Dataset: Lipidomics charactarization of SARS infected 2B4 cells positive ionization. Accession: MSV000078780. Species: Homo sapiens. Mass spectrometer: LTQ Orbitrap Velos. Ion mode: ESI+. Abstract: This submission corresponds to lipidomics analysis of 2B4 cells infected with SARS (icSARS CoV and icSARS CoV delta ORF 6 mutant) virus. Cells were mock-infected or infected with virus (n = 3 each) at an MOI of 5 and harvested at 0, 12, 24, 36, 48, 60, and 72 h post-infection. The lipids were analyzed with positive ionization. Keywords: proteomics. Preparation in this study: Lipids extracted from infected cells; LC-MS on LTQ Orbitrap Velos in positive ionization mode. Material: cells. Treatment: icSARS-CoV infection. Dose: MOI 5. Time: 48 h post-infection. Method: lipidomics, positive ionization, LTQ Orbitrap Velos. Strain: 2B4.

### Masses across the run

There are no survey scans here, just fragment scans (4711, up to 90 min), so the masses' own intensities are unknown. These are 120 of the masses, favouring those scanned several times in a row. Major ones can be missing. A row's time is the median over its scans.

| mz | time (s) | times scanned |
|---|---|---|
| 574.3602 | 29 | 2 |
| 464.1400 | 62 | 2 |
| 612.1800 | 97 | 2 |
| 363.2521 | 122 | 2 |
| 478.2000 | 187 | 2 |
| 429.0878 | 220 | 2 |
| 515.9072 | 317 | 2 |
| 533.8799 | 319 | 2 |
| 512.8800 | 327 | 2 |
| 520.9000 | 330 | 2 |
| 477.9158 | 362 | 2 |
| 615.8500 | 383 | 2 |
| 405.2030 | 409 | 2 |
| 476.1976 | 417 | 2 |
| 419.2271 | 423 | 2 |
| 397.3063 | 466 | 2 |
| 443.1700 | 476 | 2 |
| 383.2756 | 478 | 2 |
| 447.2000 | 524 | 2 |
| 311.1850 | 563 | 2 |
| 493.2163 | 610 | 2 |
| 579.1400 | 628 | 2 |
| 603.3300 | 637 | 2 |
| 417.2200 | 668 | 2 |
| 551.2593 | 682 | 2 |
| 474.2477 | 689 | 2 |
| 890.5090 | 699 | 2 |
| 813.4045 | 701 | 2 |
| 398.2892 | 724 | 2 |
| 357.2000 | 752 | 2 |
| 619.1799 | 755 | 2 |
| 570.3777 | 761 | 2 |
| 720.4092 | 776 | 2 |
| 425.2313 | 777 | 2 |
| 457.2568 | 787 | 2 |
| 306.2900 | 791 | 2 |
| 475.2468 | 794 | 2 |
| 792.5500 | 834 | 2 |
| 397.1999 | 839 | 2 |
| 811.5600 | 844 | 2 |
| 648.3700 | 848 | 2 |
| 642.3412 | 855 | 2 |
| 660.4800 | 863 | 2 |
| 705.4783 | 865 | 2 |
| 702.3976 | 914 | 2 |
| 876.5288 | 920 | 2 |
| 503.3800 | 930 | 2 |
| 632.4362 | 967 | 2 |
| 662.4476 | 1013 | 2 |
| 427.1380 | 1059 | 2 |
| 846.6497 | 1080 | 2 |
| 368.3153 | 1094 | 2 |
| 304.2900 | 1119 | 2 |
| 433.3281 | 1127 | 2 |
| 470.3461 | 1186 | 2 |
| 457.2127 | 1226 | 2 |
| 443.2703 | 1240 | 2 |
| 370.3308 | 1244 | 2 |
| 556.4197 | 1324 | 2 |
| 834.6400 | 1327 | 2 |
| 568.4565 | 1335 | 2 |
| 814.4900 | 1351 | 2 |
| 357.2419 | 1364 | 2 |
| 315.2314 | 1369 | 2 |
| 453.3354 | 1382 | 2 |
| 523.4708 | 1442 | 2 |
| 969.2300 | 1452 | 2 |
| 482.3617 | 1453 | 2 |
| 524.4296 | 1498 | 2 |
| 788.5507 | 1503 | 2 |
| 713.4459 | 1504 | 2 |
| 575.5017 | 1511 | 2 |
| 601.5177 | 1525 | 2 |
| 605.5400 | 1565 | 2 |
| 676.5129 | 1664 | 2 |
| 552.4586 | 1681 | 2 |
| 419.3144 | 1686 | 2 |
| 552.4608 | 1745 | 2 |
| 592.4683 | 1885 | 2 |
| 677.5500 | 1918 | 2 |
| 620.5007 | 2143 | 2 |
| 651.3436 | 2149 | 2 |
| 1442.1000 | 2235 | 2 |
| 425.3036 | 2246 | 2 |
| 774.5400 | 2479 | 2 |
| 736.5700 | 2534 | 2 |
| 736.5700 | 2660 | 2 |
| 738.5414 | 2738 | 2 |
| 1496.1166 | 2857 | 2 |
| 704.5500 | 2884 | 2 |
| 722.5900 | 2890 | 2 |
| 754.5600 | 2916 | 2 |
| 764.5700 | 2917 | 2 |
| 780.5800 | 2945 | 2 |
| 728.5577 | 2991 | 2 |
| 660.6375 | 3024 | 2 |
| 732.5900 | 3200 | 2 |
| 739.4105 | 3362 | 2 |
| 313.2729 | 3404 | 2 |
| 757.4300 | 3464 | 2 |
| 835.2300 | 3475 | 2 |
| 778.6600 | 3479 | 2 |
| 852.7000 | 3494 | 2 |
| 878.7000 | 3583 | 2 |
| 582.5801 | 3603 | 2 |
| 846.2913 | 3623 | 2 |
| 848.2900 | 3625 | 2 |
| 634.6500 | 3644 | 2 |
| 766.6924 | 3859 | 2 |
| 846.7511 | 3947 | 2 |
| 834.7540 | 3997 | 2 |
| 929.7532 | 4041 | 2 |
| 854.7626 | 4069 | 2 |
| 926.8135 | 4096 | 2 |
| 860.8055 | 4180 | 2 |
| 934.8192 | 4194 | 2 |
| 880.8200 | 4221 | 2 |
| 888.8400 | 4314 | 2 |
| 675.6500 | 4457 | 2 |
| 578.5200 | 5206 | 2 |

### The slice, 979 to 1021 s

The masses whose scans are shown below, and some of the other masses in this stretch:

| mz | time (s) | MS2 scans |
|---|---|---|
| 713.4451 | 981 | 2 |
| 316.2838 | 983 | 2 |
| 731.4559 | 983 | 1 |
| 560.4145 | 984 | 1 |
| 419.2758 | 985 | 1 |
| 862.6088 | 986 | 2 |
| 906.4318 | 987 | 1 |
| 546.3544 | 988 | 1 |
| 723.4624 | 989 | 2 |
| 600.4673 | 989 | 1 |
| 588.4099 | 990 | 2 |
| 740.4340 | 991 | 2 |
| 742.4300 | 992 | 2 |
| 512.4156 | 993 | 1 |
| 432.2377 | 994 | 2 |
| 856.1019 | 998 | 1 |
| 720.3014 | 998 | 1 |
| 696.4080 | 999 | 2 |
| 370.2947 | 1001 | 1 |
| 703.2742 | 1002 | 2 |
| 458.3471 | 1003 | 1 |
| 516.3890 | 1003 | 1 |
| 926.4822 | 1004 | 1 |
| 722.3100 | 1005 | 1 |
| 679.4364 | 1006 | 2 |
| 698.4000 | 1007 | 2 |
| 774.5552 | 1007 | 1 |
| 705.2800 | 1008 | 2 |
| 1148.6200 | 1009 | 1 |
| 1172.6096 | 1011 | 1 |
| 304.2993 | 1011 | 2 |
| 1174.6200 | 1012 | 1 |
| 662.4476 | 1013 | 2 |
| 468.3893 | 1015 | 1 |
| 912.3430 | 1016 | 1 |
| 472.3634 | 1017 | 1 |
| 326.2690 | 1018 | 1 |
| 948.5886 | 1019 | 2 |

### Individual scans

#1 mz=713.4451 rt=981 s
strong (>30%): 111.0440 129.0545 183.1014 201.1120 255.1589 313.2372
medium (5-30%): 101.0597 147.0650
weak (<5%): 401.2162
Tentative composition C38H65O12+. (p = 0.64).
Assigned peaks: 101.0597 C5H9O2+; 111.0440 C6H7O2+; 129.0545 C6H9O3+; 147.0650 C6H11O4+; 183.1014 C10H15O3+; 201.1120 C10H17O4+; 255.1589 C14H23O4+; 313.2372 C18H33O4+; 401.2162 C20H33O8+
Candidates for C38H64O12 [M+H]+, with the chance of each: O=C1CCCCCCCCCCCCC(=O)OCCCCOC(=O)CCCCC(=O)OCCCCOC(=O)CCCCC(=O)OCCCCO1 (in silico) 12%; something else 88%

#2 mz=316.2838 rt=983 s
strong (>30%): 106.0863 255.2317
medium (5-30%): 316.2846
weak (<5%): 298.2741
[M+H]+ of C18H37NO3; probably N,N-bis(2-hydroxyethyl)tetradecanamide, CCCCCCCCCCCCCC(=O)N(CCO)CCO or a near isomer. (p = 0.73). Class: Fatty Acyls.
Assigned peaks: 106.0863 C4H12NO2+; 255.2317 C16H31O2+ (loss of C2H7NO); 298.2741 C18H36NO2+ (loss of H2O); 316.2846 precursor

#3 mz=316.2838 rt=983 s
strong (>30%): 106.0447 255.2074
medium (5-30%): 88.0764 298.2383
Likely formula C18H37NO3 ([M+H]+, ion C18H38NO3+). Much of the strong signal is not assigned to this ion.

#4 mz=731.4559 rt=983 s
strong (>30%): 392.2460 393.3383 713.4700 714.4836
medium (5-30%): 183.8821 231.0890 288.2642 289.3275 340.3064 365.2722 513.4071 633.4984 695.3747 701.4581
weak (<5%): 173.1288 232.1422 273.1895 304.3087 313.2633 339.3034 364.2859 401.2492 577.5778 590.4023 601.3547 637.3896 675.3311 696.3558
Tentative composition C38H67O13+. This ion alone may not settle the call. Much of the strong signal is not assigned to this ion.

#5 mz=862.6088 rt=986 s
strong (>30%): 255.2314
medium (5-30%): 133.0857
[M+NH4]+ of C42H84O16; probably CCCCCCCCCCCCCC(=O)OCCOCCOCCOCCOCCOCCOCCOCCOCCOCCOCCOCCOCCOCCO or a near isomer. (p = 0.76). Class: Fatty Acyls.
Assigned peaks: 133.0857 C6H13O3+; 255.2314 C16H31O2+

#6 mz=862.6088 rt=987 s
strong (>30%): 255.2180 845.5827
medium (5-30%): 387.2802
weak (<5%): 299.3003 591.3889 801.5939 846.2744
Tentative composition C42H88NO16+. (p = 0.89). Class: Fatty Acyls. A better scan would help confirm this.
Assigned peaks: 845.5827 C42H85O16+ (loss of NH3)

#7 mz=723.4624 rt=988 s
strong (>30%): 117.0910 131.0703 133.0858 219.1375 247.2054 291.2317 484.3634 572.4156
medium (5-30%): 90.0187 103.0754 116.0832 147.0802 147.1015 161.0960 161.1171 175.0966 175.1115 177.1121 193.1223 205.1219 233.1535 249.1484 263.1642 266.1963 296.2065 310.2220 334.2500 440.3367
Fragments with one fitting formula: 161.1171 C8H17O3+, 147.1015 C7H15O3+, 133.0858 C6H13O3+, 131.0703 C6H11O3+, 117.0910 C6H13O2+, 103.0754 C5H11O2+. Commonly read as 133.0858 (polyethylene glycol unit), though other structures fit. Tentative formulas, best first: C35H67N2O13+, score 0.24.

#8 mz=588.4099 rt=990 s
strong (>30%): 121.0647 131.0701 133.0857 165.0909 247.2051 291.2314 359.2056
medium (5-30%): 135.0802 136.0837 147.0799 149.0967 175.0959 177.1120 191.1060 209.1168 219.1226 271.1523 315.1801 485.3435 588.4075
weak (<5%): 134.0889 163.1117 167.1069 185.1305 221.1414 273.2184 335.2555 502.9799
Likely formula C31H54O9 ([M+NH4]+, ion C31H58NO9+). (p = 0.77).
Assigned peaks: 121.0647 C8H9O+; 131.0701 C6H11O3+; 135.0802 C9H11O+; 147.0799 C10H11O+; 149.0967 C10H13O+; 165.0909 C10H13O2+; 175.0959 C8H15O4+; 191.1060 C12H15O2+; 209.1168 C12H17O3+; 219.1226 C10H19O5+; 247.2051 C17H27O+; 291.2314 C19H31O2+; 315.1801 C16H27O6+; 359.2056 C18H31O7+; 588.4075 precursor
Candidates for C31H54O9 [M+NH4]+, with the chance of each: CCCCCCCCCc1ccc(OCCOCCOCCOCCOCCOCCOCCC(=O)OC)cc1 48%; CCCCCCCCCc1ccc(OCCOCCOCCOCCOCCOCCOCCCC(=O)O)cc1 15%; something else 37%

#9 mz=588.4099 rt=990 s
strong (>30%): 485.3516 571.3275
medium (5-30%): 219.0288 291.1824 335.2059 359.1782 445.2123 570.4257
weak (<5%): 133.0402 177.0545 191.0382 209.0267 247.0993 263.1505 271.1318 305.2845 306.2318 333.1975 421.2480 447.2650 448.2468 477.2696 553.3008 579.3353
Tentative composition C31H58NO9+. A better scan would help confirm this. (p = 0.76).
Assigned peaks: 219.0288 C11H7O5+; 291.1824 C17H25NO3+•; 335.2059 C16H31O7+; 485.3516 C30H47NO4+•

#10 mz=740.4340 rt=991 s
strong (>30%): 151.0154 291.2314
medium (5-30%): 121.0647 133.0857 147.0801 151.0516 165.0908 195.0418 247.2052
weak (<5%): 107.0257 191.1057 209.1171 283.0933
Fragments with one fitting formula: 133.0857 C6H13O3+, 121.0647 C8H9O+. Tentative formulas, best first: C35H67NO13P+, score 0.13.

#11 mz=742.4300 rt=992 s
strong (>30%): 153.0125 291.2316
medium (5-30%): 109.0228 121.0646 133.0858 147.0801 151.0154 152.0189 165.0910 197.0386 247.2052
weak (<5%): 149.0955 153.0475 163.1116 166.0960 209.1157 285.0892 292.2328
Fragments with one fitting formula: 133.0858 C6H13O3+, 121.0646 C8H9O+.

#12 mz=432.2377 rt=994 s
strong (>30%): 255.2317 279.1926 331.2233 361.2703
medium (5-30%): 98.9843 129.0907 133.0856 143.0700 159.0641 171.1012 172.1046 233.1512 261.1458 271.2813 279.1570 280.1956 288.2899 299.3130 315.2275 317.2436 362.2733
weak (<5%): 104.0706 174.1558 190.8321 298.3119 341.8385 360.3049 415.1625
Tentative composition C24H34NO6+. A better scan would help confirm this.

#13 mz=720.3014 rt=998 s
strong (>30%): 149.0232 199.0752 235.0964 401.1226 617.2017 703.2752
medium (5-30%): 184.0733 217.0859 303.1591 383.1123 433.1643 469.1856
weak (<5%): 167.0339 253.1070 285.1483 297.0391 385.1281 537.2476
Tentative composition C39H46NO12+. (p = 0.69).
Assigned peaks: 149.0232 C8H5O3+; 199.0752 C13H11O2+; 217.0859 C13H13O3+; 235.0964 C13H15O4+; 303.1591 C18H23O4+; 383.1123 C21H19O7+; 401.1226 C21H21O8+; 433.1643 C26H25O6+; 469.1856 C26H29O8+; 617.2017 C34H33O11+; 703.2752 C39H43O12+ (loss of NH3)

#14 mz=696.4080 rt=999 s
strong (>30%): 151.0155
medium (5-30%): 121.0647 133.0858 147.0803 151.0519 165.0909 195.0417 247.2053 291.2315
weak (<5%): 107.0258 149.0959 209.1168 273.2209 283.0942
Fragments with one fitting formula: 133.0858 C6H13O3+, 121.0647 C8H9O+. Tentative formulas, best first: C33H63NO12P+, score 0.13.

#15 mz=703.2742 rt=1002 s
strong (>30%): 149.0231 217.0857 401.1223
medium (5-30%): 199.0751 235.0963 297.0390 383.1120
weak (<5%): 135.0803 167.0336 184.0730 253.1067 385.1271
Tentative formulas, best first: C39H43O12+, score 0.53. If right, neutral C39H42O12, [M+H]+. If C39H43O12+: assigned ions: 401.1223 C21H21O8+, 383.1120 C21H19O7+, 297.0390 C16H9O6+, 235.0963 C13H15O4+, 217.0857 C13H13O3+, 199.0751 C13H11O2+, 149.0231 C8H5O3+.

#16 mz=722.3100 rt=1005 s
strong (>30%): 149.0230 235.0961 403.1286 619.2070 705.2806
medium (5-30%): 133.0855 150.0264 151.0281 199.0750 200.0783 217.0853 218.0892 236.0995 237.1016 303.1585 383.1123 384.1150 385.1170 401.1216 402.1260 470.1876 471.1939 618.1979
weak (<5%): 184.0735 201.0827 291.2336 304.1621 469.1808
Tentative formulas, best first: C38H48N3O9S+, score 0.18.

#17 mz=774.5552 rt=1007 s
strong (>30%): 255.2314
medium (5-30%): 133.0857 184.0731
Tentatively CCCCCCCCCCCCCC(=O)OCCOCCOCCOCCOCCOCCOCCOCCOCCOCCOCCOCCO or a related isomer (C38H76O14, [M+NH4]+). (p = 0.51).
Assigned peaks: 133.0857 C6H13O3+; 255.2314 C16H31O2+

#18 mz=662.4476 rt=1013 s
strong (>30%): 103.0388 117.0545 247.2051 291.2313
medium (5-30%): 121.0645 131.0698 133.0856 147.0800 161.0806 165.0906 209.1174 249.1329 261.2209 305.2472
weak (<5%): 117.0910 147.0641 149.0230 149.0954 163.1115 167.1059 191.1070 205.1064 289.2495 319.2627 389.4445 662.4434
Tentatively CCCCCCCCCc1ccc(OCCOCCOCCOCCOCCOCCOCCOCCOCC(=O)OC)cc1 or a related isomer (C34H60O11, [M+NH4]+). (p = 0.52). Class: Phenol ethers.
Assigned peaks: 103.0388 C4H7O3+; 117.0545 C5H9O3+; 117.0910 C6H13O2+; 121.0645 C8H9O+; 131.0698 C6H11O3+; 133.0856 C6H13O3+; 147.0641 C6H11O4+; 147.0800 C10H11O+; 161.0806 C7H13O4+; 165.0906 C10H13O2+; 209.1174 C12H17O3+; 247.2051 C17H27O+; 249.1329 C11H21O6+; 261.2209 C18H29O+; 291.2313 C19H31O2+; 305.2472 C20H33O2+; 662.4434 precursor
Candidates for C34H60O11 [M+NH4]+, with the chance of each: CCCCCCCCCc1ccc(OCCOCCOCCOCCOCCOCCOCCOCCOCC(=O)OC)cc1 41%; CCCCCCCCCc1ccc(OCCOCCOCCOCCOCCOCCOCCOCCOCCC(=O)O)cc1 17%; something else 42%

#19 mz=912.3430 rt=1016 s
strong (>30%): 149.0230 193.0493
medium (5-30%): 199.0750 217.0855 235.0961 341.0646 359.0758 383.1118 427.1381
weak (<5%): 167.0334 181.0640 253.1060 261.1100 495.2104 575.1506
Likely formula C49H50O16 ([M+NH4]+, ion C49H54NO16+). (p = 0.84).
Assigned peaks: 149.0230 C8H5O3+; 193.0493 C10H9O4+; 199.0750 C13H11O2+; 217.0855 C13H13O3+; 235.0961 C13H15O4+; 253.1060 C13H17O5+; 341.0646 C18H13O7+; 359.0758 C18H15O8+; 383.1118 C21H19O7+; 427.1381 C23H23O8+

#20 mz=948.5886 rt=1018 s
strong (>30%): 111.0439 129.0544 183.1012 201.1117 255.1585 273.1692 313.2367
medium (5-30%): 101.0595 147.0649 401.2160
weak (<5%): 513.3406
Fragments with one fitting formula: 129.0544 C6H9O3+, 111.0439 C6H7O2+, 101.0595 C5H9O2+.

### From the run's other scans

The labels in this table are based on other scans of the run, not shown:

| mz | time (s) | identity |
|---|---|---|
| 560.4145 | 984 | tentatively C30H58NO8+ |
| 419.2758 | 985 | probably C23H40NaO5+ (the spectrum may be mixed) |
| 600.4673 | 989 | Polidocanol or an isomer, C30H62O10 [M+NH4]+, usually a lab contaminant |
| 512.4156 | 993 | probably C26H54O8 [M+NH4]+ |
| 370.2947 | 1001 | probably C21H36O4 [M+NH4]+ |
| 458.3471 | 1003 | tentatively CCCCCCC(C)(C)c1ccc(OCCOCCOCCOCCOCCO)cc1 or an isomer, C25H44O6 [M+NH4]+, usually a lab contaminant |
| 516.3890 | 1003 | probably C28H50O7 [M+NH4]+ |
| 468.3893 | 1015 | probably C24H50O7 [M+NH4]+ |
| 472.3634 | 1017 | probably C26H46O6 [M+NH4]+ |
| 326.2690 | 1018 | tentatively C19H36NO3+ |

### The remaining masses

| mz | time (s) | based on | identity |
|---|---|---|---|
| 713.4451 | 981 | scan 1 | tentatively C38H65O12+ |
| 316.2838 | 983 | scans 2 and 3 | likely N,N-bis(2-hydroxyethyl)tetradecanamide or an isomer, C18H37NO3 [M+H]+, usually a lab contaminant |
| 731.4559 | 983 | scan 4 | tentatively C38H67O13+ (the spectrum may be mixed) |
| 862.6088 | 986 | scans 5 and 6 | likely CCCCCCCCCCCCCC(=O)OCCOCCOCCOCCOCCOCCOCCOCCOCCOCCOCCOCCOCCOCCO or an isomer, C42H84O16 [M+NH4]+, usually a lab contaminant |
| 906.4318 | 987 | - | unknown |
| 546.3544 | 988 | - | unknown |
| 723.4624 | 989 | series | likely a PEG-type polymer or detergent, one of a series 44.026 Da apart in neutral mass |
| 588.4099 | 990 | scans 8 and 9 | probably C31H54O9 [M+NH4]+ |
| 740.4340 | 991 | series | likely a PEG-type polymer or detergent, one of a series 44.026 Da apart in neutral mass |
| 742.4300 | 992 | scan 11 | unknown |
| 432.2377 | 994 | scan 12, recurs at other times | tentatively C24H34NO6+ (perhaps background, or a peak's tail) |
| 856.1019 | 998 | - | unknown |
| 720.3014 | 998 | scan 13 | tentatively C39H46NO12+ |
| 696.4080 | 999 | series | likely a PEG-type polymer or detergent, one of a series 44.026 Da apart in neutral mass |
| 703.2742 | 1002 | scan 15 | unknown |
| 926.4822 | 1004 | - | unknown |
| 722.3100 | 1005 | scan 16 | unknown |
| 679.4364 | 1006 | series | likely a PEG-type polymer or detergent, one of a series 44.026 Da apart in neutral mass |
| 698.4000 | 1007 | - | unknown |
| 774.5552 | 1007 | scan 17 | tentatively CCCCCCCCCCCCCC(=O)OCCOCCOCCOCCOCCOCCOCCOCCOCCOCCOCCOCCO or an isomer, C38H76O14 [M+NH4]+, usually a lab contaminant |
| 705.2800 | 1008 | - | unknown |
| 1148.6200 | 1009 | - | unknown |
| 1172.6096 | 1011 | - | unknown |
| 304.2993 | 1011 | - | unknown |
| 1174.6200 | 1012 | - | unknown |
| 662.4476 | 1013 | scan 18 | tentatively CCCCCCCCCc1ccc(OCCOCCOCCOCCOCCOCCOCCOCCOCC(=O)OC)cc1 or an isomer, C34H60O11 [M+NH4]+, usually a lab contaminant |
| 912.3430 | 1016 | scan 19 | probably C49H50O16 [M+NH4]+ |
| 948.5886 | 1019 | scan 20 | unknown |